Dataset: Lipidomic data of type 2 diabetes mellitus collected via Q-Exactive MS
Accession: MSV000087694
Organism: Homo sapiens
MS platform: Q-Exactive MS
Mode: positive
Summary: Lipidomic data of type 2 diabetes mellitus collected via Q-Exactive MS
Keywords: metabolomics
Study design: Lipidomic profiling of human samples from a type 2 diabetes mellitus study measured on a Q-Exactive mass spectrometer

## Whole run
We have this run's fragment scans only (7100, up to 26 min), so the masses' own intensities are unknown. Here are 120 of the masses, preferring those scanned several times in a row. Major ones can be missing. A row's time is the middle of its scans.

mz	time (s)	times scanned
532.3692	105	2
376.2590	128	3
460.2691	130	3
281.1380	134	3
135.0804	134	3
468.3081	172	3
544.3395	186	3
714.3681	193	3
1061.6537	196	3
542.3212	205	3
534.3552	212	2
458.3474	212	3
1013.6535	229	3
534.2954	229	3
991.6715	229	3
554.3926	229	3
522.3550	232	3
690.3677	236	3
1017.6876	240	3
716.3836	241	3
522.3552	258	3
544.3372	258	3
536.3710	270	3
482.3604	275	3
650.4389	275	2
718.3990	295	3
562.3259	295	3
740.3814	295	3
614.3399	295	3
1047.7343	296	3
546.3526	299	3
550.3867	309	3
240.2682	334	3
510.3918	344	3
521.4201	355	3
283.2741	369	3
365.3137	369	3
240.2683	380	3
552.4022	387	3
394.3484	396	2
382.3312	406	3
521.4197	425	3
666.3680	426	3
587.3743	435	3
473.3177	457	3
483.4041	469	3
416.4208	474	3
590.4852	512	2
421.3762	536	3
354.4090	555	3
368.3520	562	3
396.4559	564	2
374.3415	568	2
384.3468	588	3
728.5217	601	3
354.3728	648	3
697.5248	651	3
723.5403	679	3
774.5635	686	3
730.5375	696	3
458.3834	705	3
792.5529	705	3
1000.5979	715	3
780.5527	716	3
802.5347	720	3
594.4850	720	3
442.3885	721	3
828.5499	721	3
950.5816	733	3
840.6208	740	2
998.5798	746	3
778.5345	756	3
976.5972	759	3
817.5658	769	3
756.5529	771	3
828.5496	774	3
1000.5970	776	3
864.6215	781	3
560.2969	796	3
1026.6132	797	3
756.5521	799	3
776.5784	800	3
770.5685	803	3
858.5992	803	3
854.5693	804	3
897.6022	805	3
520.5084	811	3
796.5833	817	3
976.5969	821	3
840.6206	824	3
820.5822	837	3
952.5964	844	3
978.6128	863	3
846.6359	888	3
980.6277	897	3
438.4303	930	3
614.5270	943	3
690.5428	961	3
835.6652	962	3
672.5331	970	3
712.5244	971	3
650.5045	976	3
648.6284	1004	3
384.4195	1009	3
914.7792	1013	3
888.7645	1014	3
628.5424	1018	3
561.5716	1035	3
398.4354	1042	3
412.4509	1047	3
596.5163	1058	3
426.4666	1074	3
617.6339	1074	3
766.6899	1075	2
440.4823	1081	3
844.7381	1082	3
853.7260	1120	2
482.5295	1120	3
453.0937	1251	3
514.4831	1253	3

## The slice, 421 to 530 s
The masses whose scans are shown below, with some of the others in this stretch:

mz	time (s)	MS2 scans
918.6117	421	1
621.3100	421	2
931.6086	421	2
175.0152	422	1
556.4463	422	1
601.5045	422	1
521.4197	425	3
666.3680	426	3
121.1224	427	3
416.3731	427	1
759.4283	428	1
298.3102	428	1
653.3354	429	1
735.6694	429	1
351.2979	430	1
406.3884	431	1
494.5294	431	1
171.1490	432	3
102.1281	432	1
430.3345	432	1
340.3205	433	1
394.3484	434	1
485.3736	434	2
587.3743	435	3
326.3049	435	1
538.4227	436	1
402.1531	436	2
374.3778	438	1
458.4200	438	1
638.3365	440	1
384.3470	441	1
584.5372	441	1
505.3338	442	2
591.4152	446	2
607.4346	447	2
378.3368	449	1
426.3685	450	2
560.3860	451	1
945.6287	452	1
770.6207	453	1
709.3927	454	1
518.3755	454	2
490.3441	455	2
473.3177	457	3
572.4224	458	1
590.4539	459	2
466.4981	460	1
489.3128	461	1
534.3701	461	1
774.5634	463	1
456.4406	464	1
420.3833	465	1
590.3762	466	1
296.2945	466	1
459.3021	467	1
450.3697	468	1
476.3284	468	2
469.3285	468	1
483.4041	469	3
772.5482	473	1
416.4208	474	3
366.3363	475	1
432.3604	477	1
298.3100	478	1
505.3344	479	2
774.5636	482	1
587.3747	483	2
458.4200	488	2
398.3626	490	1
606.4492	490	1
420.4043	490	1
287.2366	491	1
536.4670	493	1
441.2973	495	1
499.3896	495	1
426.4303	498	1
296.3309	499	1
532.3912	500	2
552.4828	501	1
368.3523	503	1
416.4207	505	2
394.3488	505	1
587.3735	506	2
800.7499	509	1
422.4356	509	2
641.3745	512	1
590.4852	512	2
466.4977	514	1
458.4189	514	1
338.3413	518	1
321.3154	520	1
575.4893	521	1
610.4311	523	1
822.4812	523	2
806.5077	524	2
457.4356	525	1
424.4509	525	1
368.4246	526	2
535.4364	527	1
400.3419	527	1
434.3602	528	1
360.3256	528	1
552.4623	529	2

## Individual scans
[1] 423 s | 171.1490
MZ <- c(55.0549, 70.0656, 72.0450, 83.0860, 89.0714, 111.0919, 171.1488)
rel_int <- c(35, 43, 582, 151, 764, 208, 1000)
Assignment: Likely formula C9H18N2O ([M+H]+, ion C9H19N2O+). Estimated probability 0.92.
Peaks:
  171.1488 = C9H19N2O+ precursor
  111.0919 = C6H11N2+ (C3H8O lost)
  89.0714 = C3H9N2O+ (C6H10 lost)
  83.0860 = C6H11+ (C3H8N2O lost)
  72.0450 = C3H6NO+ (C6H13N lost)
  70.0656 = C4H8N+
  55.0549 = C4H7+
Candidates for C9H18N2O [M+H]+, with the chance of each:
  3-Cyclohexyl-1,1-dimethylurea, CN(C)C(=O)NC1CCCCC1: 0.28
  none of these: 0.72

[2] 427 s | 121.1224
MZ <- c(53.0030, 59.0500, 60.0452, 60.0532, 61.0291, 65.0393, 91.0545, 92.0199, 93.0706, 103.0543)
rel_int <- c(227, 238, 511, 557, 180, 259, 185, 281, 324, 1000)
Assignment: Unassigned.

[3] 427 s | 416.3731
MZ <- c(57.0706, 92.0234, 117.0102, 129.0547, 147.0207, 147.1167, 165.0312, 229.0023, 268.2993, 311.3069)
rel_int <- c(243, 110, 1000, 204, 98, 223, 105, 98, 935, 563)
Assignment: Ion formula probably C24H50NO4+. This scan alone may not settle the call. Much of the strong signal is not assigned to this ion.

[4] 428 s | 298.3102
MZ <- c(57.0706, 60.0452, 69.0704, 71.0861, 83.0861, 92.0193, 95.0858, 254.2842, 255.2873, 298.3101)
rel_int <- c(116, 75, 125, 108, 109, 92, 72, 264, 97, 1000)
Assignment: Composition C19H40NO+; not identified further. Estimated probability 1.00.
Peaks:
  298.3101 = C19H40NO+ precursor
  254.2842 = C17H36N+ (C2H4O lost)
  95.0858 = C7H11+
  83.0861 = C6H11+
  71.0861 = C5H11+
  69.0704 = C5H9+
  60.0452 = C2H6NO+
  57.0706 = C4H9+

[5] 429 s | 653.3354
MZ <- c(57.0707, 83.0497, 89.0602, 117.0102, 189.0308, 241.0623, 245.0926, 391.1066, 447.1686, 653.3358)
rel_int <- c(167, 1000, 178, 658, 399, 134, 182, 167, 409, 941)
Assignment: By mass alone: 89.0602 C4H9O2+, 83.0497 C5H7O+. Possible markers: 89.0602 (polyethylene glycol unit).

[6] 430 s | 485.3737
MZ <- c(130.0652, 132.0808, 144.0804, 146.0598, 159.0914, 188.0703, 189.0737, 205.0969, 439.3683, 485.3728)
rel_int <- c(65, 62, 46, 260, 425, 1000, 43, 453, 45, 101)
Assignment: Tentatively 3-(1H-indol-3-yl)-2-(nonadecanoylamino)propanoic acid, CCCCCCCCCCCCCCCCCCC(=O)NC(Cc1c[nH]c2ccccc12)C(=O)O or a related isomer (C30H48N2O3, [M+H]+). The candidate was generated in silico. Estimated probability 0.82. Likely class: Carboxylic acids and derivatives.
Peaks:
  485.3728 = C30H49N2O3+ precursor
  439.3683 = C29H47N2O+ (CH2O2 lost)
  205.0969 = C11H13N2O2+
  188.0703 = C11H10NO2+
  159.0914 = C10H11N2+
  146.0598 = C9H8NO+
  144.0804 = C10H10N+
  132.0808 = C9H10N+
  130.0652 = C9H8N+

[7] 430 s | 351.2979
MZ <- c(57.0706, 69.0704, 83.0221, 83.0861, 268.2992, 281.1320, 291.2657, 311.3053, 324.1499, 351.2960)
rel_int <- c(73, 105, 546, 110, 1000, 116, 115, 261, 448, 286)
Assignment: By mass alone: 83.0861 C6H11+, 69.0704 C5H9+.

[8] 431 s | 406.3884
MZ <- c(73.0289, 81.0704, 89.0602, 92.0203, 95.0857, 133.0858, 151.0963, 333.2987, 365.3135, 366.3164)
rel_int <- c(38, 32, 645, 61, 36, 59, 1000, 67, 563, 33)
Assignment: Likely formula C23H48O4 ([M+NH4]+, ion C23H52NO4+). Estimated probability 0.83.
Peaks:
  151.0963 = C6H15O4+
Candidates for C23H48O4 [M+NH4]+, with the chance of each:
  2-[2-(2-heptadecoxyethoxy)ethoxy]ethanol, CCCCCCCCCCCCCCCCCOCCOCCOCCO: 0.48
  none of these: 0.52

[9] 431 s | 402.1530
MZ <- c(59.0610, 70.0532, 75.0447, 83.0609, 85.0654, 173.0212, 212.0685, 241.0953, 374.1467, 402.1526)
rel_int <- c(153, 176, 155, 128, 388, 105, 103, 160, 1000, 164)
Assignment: By mass alone: 85.0654 C5H9O+, 83.0609 C4H7N2+, 75.0447 C3H7O2+, 59.0610 C2H7N2+.

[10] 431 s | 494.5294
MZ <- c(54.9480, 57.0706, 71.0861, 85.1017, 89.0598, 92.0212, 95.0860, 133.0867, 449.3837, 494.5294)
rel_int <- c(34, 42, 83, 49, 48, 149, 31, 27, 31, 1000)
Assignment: By mass alone: 133.0867 C6H13O3+, 95.0860 C7H11+, 89.0598 C4H9O2+, 85.1017 C6H13+, 71.0861 C5H11+. Possible markers: 133.0867 (polyethylene glycol unit), 89.0598 (polyethylene glycol unit).

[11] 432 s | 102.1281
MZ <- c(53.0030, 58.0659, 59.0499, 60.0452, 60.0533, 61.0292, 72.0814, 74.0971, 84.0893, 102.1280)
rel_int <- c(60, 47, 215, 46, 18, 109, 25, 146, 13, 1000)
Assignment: Ion formula probably C6H16N+.

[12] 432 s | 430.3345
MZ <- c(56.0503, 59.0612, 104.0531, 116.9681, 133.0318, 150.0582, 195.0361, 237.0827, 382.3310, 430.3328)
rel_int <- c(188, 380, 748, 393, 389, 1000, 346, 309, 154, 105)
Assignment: Likely formula C24H47NO3S ([M+H]+, ion C24H48NO3S+). Estimated probability 0.99.
Peaks:
  430.3328 = C24H48NO3S+ precursor
  150.0582 = C5H12NO2S+
  133.0318 = C5H9O2S+
  104.0531 = C4H10NS+
  56.0503 = C3H6N+
Candidates for C24H47NO3S [M+H]+, with the chance of each:
  Met-C19:0, CCCCCCCCCCCCCCCCCCC(=O)NC(CCSC)C(=O)O (in silico): 0.12
  none of these: 0.88

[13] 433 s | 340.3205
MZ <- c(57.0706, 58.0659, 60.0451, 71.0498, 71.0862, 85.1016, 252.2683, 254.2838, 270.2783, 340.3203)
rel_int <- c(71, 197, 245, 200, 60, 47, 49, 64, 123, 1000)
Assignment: Composition C21H42NO2+; not identified further. Estimated probability 0.99.
Peaks:
  340.3203 = C21H42NO2+ precursor
  252.2683 = C17H34N+ (C4H8O2 lost)
  85.1016 = C6H13+
  71.0862 = C5H11+
  71.0498 = C4H7O+
  60.0451 = C2H6NO+
  58.0659 = C3H8N+
  57.0706 = C4H9+

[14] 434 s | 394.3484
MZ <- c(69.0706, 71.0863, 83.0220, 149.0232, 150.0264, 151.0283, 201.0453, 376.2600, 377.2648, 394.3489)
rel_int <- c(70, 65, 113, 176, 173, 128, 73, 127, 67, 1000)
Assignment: By mass alone: 71.0863 C5H11+, 69.0706 C5H9+.

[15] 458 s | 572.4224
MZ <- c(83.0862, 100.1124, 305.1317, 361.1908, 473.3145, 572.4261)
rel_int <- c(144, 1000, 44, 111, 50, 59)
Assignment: By mass alone: 100.1124 C6H14N+, 83.0862 C6H11+.

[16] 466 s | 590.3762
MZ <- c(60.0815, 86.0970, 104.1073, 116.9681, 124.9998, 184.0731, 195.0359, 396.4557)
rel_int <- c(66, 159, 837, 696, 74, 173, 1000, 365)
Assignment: By mass alone: 104.1073 C5H14NO+, 86.0970 C5H12N+. Possible markers: 104.1073 (choline).

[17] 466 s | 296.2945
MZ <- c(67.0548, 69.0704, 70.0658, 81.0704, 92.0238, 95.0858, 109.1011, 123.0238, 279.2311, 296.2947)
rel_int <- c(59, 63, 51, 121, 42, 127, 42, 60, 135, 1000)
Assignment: Composition C19H38NO+; not identified further. This scan alone may not settle the call. Estimated probability 0.97.
Peaks:
  296.2947 = C19H38NO+ precursor
  109.1011 = C8H13+
  95.0858 = C7H11+
  81.0704 = C6H9+
  70.0658 = C4H8N+
  69.0704 = C5H9+
  67.0548 = C5H7+

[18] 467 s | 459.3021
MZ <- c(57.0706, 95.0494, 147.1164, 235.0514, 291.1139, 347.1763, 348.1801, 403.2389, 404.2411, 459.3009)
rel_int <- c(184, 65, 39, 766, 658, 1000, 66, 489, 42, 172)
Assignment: Likely formula C28H43O3P ([M+H]+, ion C28H44O3P+).

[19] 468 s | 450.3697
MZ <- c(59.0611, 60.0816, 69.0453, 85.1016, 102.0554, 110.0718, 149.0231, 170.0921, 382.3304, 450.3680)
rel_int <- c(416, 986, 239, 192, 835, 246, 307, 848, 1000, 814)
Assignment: By mass alone: 110.0718 C5H8N3+, 102.0554 C4H8NO2+, 85.1016 C6H13+, 69.0453 C3H5N2+. Possible markers: 110.0718 (histidine immonium).

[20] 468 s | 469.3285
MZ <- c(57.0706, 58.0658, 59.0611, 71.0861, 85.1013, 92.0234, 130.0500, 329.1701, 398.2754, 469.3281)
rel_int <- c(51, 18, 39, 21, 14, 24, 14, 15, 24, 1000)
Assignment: Ion formula probably C28H46NaO4+. This scan alone may not settle the call.

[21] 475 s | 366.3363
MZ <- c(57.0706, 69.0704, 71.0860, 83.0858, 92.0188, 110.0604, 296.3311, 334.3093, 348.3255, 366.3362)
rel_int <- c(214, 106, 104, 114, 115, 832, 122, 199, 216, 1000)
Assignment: Composition C23H44NO2+; not identified further. Estimated probability 0.95.
Peaks:
  366.3362 = C23H44NO2+ precursor
  296.3311 = C20H42N+ (C3H2O2 lost)
  110.0604 = C6H8NO+
  83.0858 = C6H11+
  71.0860 = C5H11+
  69.0704 = C5H9+
  57.0706 = C4H9+

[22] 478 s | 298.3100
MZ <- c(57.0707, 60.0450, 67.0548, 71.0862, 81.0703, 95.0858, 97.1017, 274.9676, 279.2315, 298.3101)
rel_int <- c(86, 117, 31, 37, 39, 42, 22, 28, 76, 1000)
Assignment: Composition C19H40NO+; not identified further. Estimated probability 0.99.
Peaks:
  298.3101 = C19H40NO+ precursor
  97.1017 = C7H13+
  95.0858 = C7H11+
  81.0703 = C6H9+
  71.0862 = C5H11+
  67.0548 = C5H7+
  60.0450 = C2H6NO+
  57.0707 = C4H9+

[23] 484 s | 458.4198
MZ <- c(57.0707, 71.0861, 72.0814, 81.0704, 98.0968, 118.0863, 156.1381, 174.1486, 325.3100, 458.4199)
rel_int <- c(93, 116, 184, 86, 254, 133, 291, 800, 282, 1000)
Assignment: Composition C27H56NO4+; not identified further. Estimated probability 0.98. Likely class: Fatty Acyls.
Peaks:
  458.4199 = C27H56NO4+ precursor
  325.3100 = C21H41O2+
  174.1486 = C9H20NO2+
  156.1381 = C9H18NO+
  118.0863 = C5H12NO2+
  98.0968 = C6H12N+
  81.0704 = C6H9+
  72.0814 = C4H10N+
  71.0861 = C5H11+
  57.0707 = C4H9+

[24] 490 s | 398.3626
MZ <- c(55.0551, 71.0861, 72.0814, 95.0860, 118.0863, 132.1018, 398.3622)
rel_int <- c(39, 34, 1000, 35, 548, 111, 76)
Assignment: Composition C24H48NO3+; not identified further. Estimated probability 1.00. Likely class: Carboxylic acids and derivatives.
Peaks:
  398.3622 = C24H48NO3+ precursor
  132.1018 = C6H14NO2+
  118.0863 = C5H12NO2+
  72.0814 = C4H10N+

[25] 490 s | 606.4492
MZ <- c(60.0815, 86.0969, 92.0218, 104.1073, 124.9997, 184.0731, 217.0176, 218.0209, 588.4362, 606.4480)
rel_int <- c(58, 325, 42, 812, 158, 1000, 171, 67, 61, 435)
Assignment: Level 3: LPC 24:1 | C32H64NO7P | [M+H]+.
Peaks:
  606.4480 = C32H65NO7P+ precursor
  184.0731 = C5H15NO4P+
  124.9997 = C2H6O4P+
  104.1073 = C5H14NO+
  86.0969 = C5H12N+
  60.0815 = C3H10N+

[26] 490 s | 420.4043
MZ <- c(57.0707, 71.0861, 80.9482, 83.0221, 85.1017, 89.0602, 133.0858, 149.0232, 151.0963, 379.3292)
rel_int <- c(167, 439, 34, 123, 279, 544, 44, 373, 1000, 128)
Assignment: Likely formula C24H50O4 ([M+NH4]+, ion C24H54NO4+). Estimated probability 0.96.
Peaks:
  151.0963 = C6H15O4+
  85.1017 = C6H13+
  71.0861 = C5H11+
  57.0707 = C4H9+
Candidates for C24H50O4 [M+NH4]+, with the chance of each:
  2-[2-(2-octadecoxyethoxy)ethoxy]ethanol, CCCCCCCCCCCCCCCCCCOCCOCCOCCO: 0.23
  CC(C)CCCCCCCCCCCCCCCOCCOCCOCCO (in silico): 0.04
  none of these: 0.73

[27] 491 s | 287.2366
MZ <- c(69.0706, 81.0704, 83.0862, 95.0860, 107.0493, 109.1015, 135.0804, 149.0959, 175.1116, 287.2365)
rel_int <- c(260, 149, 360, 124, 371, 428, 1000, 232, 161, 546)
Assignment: Composition C20H31O+; not identified further. Estimated probability 1.00.
Peaks:
  287.2365 = C20H31O+ precursor
  175.1116 = C12H15O+
  149.0959 = C10H13O+
  135.0804 = C9H11O+
  109.1015 = C8H13+
  107.0493 = C7H7O+
  95.0860 = C7H11+
  83.0862 = C6H11+
  81.0704 = C6H9+
  69.0706 = C5H9+

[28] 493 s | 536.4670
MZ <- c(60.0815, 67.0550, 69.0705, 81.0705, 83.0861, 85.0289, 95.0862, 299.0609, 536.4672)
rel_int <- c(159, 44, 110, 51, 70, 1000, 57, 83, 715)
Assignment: [M+H]+ of CAR 26:2, C33H61NO4. Estimated probability 0.98.
Peaks:
  536.4672 = C33H62NO4+ precursor
  95.0862 = C7H11+
  85.0289 = C4H5O2+
  83.0861 = C6H11+
  81.0705 = C6H9+
  69.0705 = C5H9+
  67.0550 = C5H7+
  60.0815 = C3H10N+

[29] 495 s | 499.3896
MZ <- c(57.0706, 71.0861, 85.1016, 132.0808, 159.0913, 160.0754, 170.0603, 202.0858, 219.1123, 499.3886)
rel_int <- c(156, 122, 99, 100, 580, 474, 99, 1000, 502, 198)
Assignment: Likely formula C31H50N2O3 ([M+H]+, ion C31H51N2O3+). Estimated probability 1.00. Likely class: Carboxylic acids and derivatives.
Peaks:
  499.3886 = C31H51N2O3+ precursor
  202.0858 = C12H12NO2+
  170.0603 = C11H8NO+
  160.0754 = C10H10NO+
  159.0913 = C10H11N2+
  132.0808 = C9H10N+
  85.1016 = C6H13+
  71.0861 = C5H11+
  57.0706 = C4H9+
Candidates for C31H50N2O3 [M+H]+, with the chance of each:
  CCCCCCCCCCCCCCCCCCC(=O)NC(Cc1c[nH]c2ccccc12)C(=O)OC (in silico): 0.23
  none of these: 0.77

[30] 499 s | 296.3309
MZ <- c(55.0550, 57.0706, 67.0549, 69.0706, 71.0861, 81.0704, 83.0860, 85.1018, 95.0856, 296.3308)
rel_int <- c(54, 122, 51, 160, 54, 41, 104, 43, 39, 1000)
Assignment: Composition C20H42N+; not identified further. Estimated probability 1.00.
Peaks:
  296.3308 = C20H42N+ precursor
  95.0856 = C7H11+
  85.1018 = C6H13+
  83.0860 = C6H11+
  81.0704 = C6H9+
  71.0861 = C5H11+
  69.0706 = C5H9+
  67.0549 = C5H7+
  57.0706 = C4H9+
  55.0550 = C4H7+

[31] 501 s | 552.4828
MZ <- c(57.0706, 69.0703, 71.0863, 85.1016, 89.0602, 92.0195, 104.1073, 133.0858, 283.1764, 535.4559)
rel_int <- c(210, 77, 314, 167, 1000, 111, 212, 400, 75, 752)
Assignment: Composition C30H66NO7+; not identified further. Estimated probability 0.91. Likely class: Organooxygen compounds.
Peaks:
  283.1764 = C12H27O7+
  85.1016 = C6H13+
  71.0863 = C5H11+
  69.0703 = C5H9+
  57.0706 = C4H9+

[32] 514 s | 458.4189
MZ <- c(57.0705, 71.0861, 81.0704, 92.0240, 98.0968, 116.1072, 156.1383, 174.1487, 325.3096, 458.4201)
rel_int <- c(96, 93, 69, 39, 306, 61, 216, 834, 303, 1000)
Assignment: Composition C27H56NO4+; not identified further. Estimated probability 0.98. Likely class: Fatty Acyls.
Peaks:
  458.4201 = C27H56NO4+ precursor
  174.1487 = C9H20NO2+
  156.1383 = C9H18NO+
  116.1072 = C6H14NO+
  98.0968 = C6H12N+
  81.0704 = C6H9+
  71.0861 = C5H11+
  57.0705 = C4H9+

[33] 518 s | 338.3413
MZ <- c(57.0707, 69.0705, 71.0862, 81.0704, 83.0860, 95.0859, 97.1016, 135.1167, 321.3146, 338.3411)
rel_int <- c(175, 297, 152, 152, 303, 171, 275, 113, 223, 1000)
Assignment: Composition C22H44NO+; not identified further. Estimated probability 1.00. Likely class: Fatty Acyls. Possibly formed in the source.
Peaks:
  338.3411 = C22H44NO+ precursor
  135.1167 = C10H15+
  97.1016 = C7H13+
  95.0859 = C7H11+
  83.0860 = C6H11+
  81.0704 = C6H9+
  71.0862 = C5H11+
  69.0705 = C5H9+
  57.0707 = C4H9+

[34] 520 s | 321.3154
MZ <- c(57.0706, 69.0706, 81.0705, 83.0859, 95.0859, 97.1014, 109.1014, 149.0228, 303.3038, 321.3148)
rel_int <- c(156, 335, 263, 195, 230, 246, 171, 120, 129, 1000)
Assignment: Composition C22H41O+; not identified further. Estimated probability 1.00. Likely class: Fatty Acyls. Possibly formed in the source.
Peaks:
  321.3148 = C22H41O+ precursor
  109.1014 = C8H13+
  97.1014 = C7H13+
  95.0859 = C7H11+
  83.0859 = C6H11+
  81.0705 = C6H9+
  69.0706 = C5H9+
  57.0706 = C4H9+

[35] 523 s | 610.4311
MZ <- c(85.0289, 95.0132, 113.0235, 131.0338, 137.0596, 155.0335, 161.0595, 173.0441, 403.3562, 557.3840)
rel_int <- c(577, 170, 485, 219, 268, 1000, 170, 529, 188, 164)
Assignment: Likely formula C34H56O8 ([M+NH4]+, ion C34H60NO8+). Estimated probability 0.97.
Peaks:
  557.3840 = C34H53O6+ (2 H2O + NH3 lost)
  173.0441 = C7H9O5+
  161.0595 = C10H9O2+
  155.0335 = C7H7O4+
  137.0596 = C8H9O2+
  131.0338 = C5H7O4+
  113.0235 = C5H5O3+
  95.0132 = C5H3O2+
  85.0289 = C4H5O2+

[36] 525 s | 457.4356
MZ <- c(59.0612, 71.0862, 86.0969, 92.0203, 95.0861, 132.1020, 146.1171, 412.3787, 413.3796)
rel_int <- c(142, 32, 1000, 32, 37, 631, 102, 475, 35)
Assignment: Likely formula C27H53NO3 ([M+NH4]+, ion C27H57N2O3+). Estimated probability 0.97.
Peaks:
  412.3787 = C25H50NO3+ (C2H7N lost)
  146.1171 = C7H16NO2+
  132.1020 = C6H14NO2+
  86.0969 = C5H12N+
  59.0612 = C2H7N2+
Candidates for C27H53NO3 [M+NH4]+, with the chance of each:
  2-(henicosanoylamino)-4-methylpentanoic acid, CCCCCCCCCCCCCCCCCCCCC(=O)NC(CC(C)C)C(=O)O (in silico): 0.17
  2-(henicosanoylamino)-3-methylpentanoic acid, CCCCCCCCCCCCCCCCCCCCC(=O)NC(C(=O)O)C(C)CC (in silico): 0.03
  none of these: 0.80

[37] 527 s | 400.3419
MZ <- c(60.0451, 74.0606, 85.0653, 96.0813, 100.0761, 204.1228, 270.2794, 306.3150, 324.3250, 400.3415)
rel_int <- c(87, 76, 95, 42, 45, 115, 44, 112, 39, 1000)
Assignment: Composition C23H46NO4+; not identified further. Estimated probability 0.94.
Peaks:
  400.3415 = C23H46NO4+ precursor
  270.2794 = C17H36NO+
  204.1228 = C9H18NO4+
  100.0761 = C5H10NO+
  96.0813 = C6H10N+
  85.0653 = C5H9O+
  74.0606 = C3H8NO+
  60.0451 = C2H6NO+

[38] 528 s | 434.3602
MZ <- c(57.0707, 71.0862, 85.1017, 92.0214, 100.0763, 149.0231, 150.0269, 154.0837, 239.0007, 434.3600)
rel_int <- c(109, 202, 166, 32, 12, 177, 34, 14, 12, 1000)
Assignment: Likely formula C25H49NO3 ([M+Na]+, ion C25H49NNaO3+). This ion alone may not settle the call. Estimated probability 0.93.
Peaks:
  434.3600 = C25H49NNaO3+ precursor
  154.0837 = C6H13NNaO2+
  100.0763 = C5H10NO+
  85.1017 = C6H13+
  71.0862 = C5H11+
  57.0707 = C4H9+

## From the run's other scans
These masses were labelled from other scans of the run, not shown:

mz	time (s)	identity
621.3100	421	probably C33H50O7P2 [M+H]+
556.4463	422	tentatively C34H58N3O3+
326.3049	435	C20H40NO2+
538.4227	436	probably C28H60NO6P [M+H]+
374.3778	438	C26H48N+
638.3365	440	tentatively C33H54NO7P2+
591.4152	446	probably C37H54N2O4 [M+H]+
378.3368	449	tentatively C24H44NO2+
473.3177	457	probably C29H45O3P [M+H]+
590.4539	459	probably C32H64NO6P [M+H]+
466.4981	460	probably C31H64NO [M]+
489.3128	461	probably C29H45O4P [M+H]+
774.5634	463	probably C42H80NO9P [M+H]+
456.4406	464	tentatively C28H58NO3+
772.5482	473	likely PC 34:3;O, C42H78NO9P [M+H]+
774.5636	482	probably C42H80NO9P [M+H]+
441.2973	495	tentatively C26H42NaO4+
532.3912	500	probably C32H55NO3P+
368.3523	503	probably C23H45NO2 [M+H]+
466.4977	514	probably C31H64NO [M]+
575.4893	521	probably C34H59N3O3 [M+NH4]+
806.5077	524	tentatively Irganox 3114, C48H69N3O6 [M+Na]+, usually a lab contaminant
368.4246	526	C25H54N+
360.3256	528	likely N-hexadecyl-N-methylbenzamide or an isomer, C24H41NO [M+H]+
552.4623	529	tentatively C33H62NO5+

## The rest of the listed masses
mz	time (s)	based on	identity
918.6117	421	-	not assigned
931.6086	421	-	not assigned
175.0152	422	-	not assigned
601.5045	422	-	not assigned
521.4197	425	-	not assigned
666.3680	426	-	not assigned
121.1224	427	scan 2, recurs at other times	not assigned (perhaps background, or a peak's tail)
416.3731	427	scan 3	tentatively C24H50NO4+ (the spectrum may be mixed)
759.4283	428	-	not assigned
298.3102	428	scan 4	C19H40NO+
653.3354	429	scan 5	not assigned
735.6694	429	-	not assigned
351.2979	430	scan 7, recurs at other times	not assigned (perhaps background, or a peak's tail)
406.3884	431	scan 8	probably C23H48O4 [M+NH4]+
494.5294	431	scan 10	not assigned
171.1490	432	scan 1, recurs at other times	probably C9H18N2O [M+H]+ (perhaps background, or a peak's tail)
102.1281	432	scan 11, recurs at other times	tentatively C6H16N+ (perhaps background, or a peak's tail)
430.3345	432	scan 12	probably C24H47NO3S [M+H]+
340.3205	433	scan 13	C21H42NO2+
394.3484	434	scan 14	not assigned
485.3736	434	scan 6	tentatively 3-(1H-indol-3-yl)-2-(nonadecanoylamino)propanoic acid or an isomer, C30H48N2O3 [M+H]+
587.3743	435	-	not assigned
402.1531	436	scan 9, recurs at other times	not assigned (perhaps background, or a peak's tail)
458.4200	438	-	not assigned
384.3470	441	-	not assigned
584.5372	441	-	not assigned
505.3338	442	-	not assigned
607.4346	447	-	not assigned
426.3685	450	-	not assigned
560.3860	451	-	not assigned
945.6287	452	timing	probably [2M+H]+ of the molecule that gives 473.3177 (C29H45O3P)
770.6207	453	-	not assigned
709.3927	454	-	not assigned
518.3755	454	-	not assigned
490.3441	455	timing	probably [M+NH4]+ of the molecule that gives 473.3177 (C29H45O3P)
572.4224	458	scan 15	not assigned
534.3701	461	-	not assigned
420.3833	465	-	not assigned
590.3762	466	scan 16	not assigned
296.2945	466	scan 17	probably C19H38NO+
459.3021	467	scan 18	probably C28H43O3P [M+H]+
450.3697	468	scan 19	not assigned
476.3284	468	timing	probably [M+NH4]+ of the molecule that gives 459.3021 (C28H43O3P)
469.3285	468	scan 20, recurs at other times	tentatively C28H46NaO4+ (perhaps background, or a peak's tail)
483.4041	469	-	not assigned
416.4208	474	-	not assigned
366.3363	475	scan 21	C23H44NO2+
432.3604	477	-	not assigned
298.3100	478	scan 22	C19H40NO+
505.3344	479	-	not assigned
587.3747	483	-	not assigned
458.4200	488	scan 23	C27H56NO4+
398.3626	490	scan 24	C24H48NO3+
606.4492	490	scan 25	LPC 24:1, C32H64NO7P [M+H]+
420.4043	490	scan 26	probably C24H50O4 [M+NH4]+
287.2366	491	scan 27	C20H31O+
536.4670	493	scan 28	CAR 26:2, C33H61NO4 [M+H]+
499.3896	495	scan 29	probably C31H50N2O3 [M+H]+
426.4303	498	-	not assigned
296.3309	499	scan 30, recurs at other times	C20H42N+ (perhaps background, or a peak's tail)
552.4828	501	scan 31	C30H66NO7+
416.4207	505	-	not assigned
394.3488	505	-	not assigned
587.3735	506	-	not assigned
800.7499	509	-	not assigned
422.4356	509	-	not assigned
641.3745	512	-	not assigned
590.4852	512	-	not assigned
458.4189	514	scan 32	C27H56NO4+
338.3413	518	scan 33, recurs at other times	C22H44NO+ (perhaps background, or a peak's tail)
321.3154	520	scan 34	C22H41O+
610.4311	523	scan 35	probably C34H56O8 [M+NH4]+
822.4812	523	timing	probably [M+K]+ of the molecule that gives 806.5077 (tentatively Irganox 3114), usually a lab contaminant
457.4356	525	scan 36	probably C27H53NO3 [M+NH4]+
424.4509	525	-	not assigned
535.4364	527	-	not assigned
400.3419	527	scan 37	C23H46NO4+
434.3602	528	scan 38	probably C25H49NO3 [M+Na]+

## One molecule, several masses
- At 457 s, 3 masses probably come from one molecule, C29H45O3P: 473.3177 [M+H]+, 490.3441 [M+NH4]+ and 945.6287 [2M+H]+.
- At 467 s, 2 masses probably come from one molecule, C28H43O3P: 459.3021 [M+H]+ and 476.3284 [M+NH4]+.
- At 524 s, 2 masses probably come from one molecule, tentatively Irganox 3114 (C48H69N3O6), usually a lab contaminant: 806.5077 [M+Na]+ and 822.4812 [M+K]+.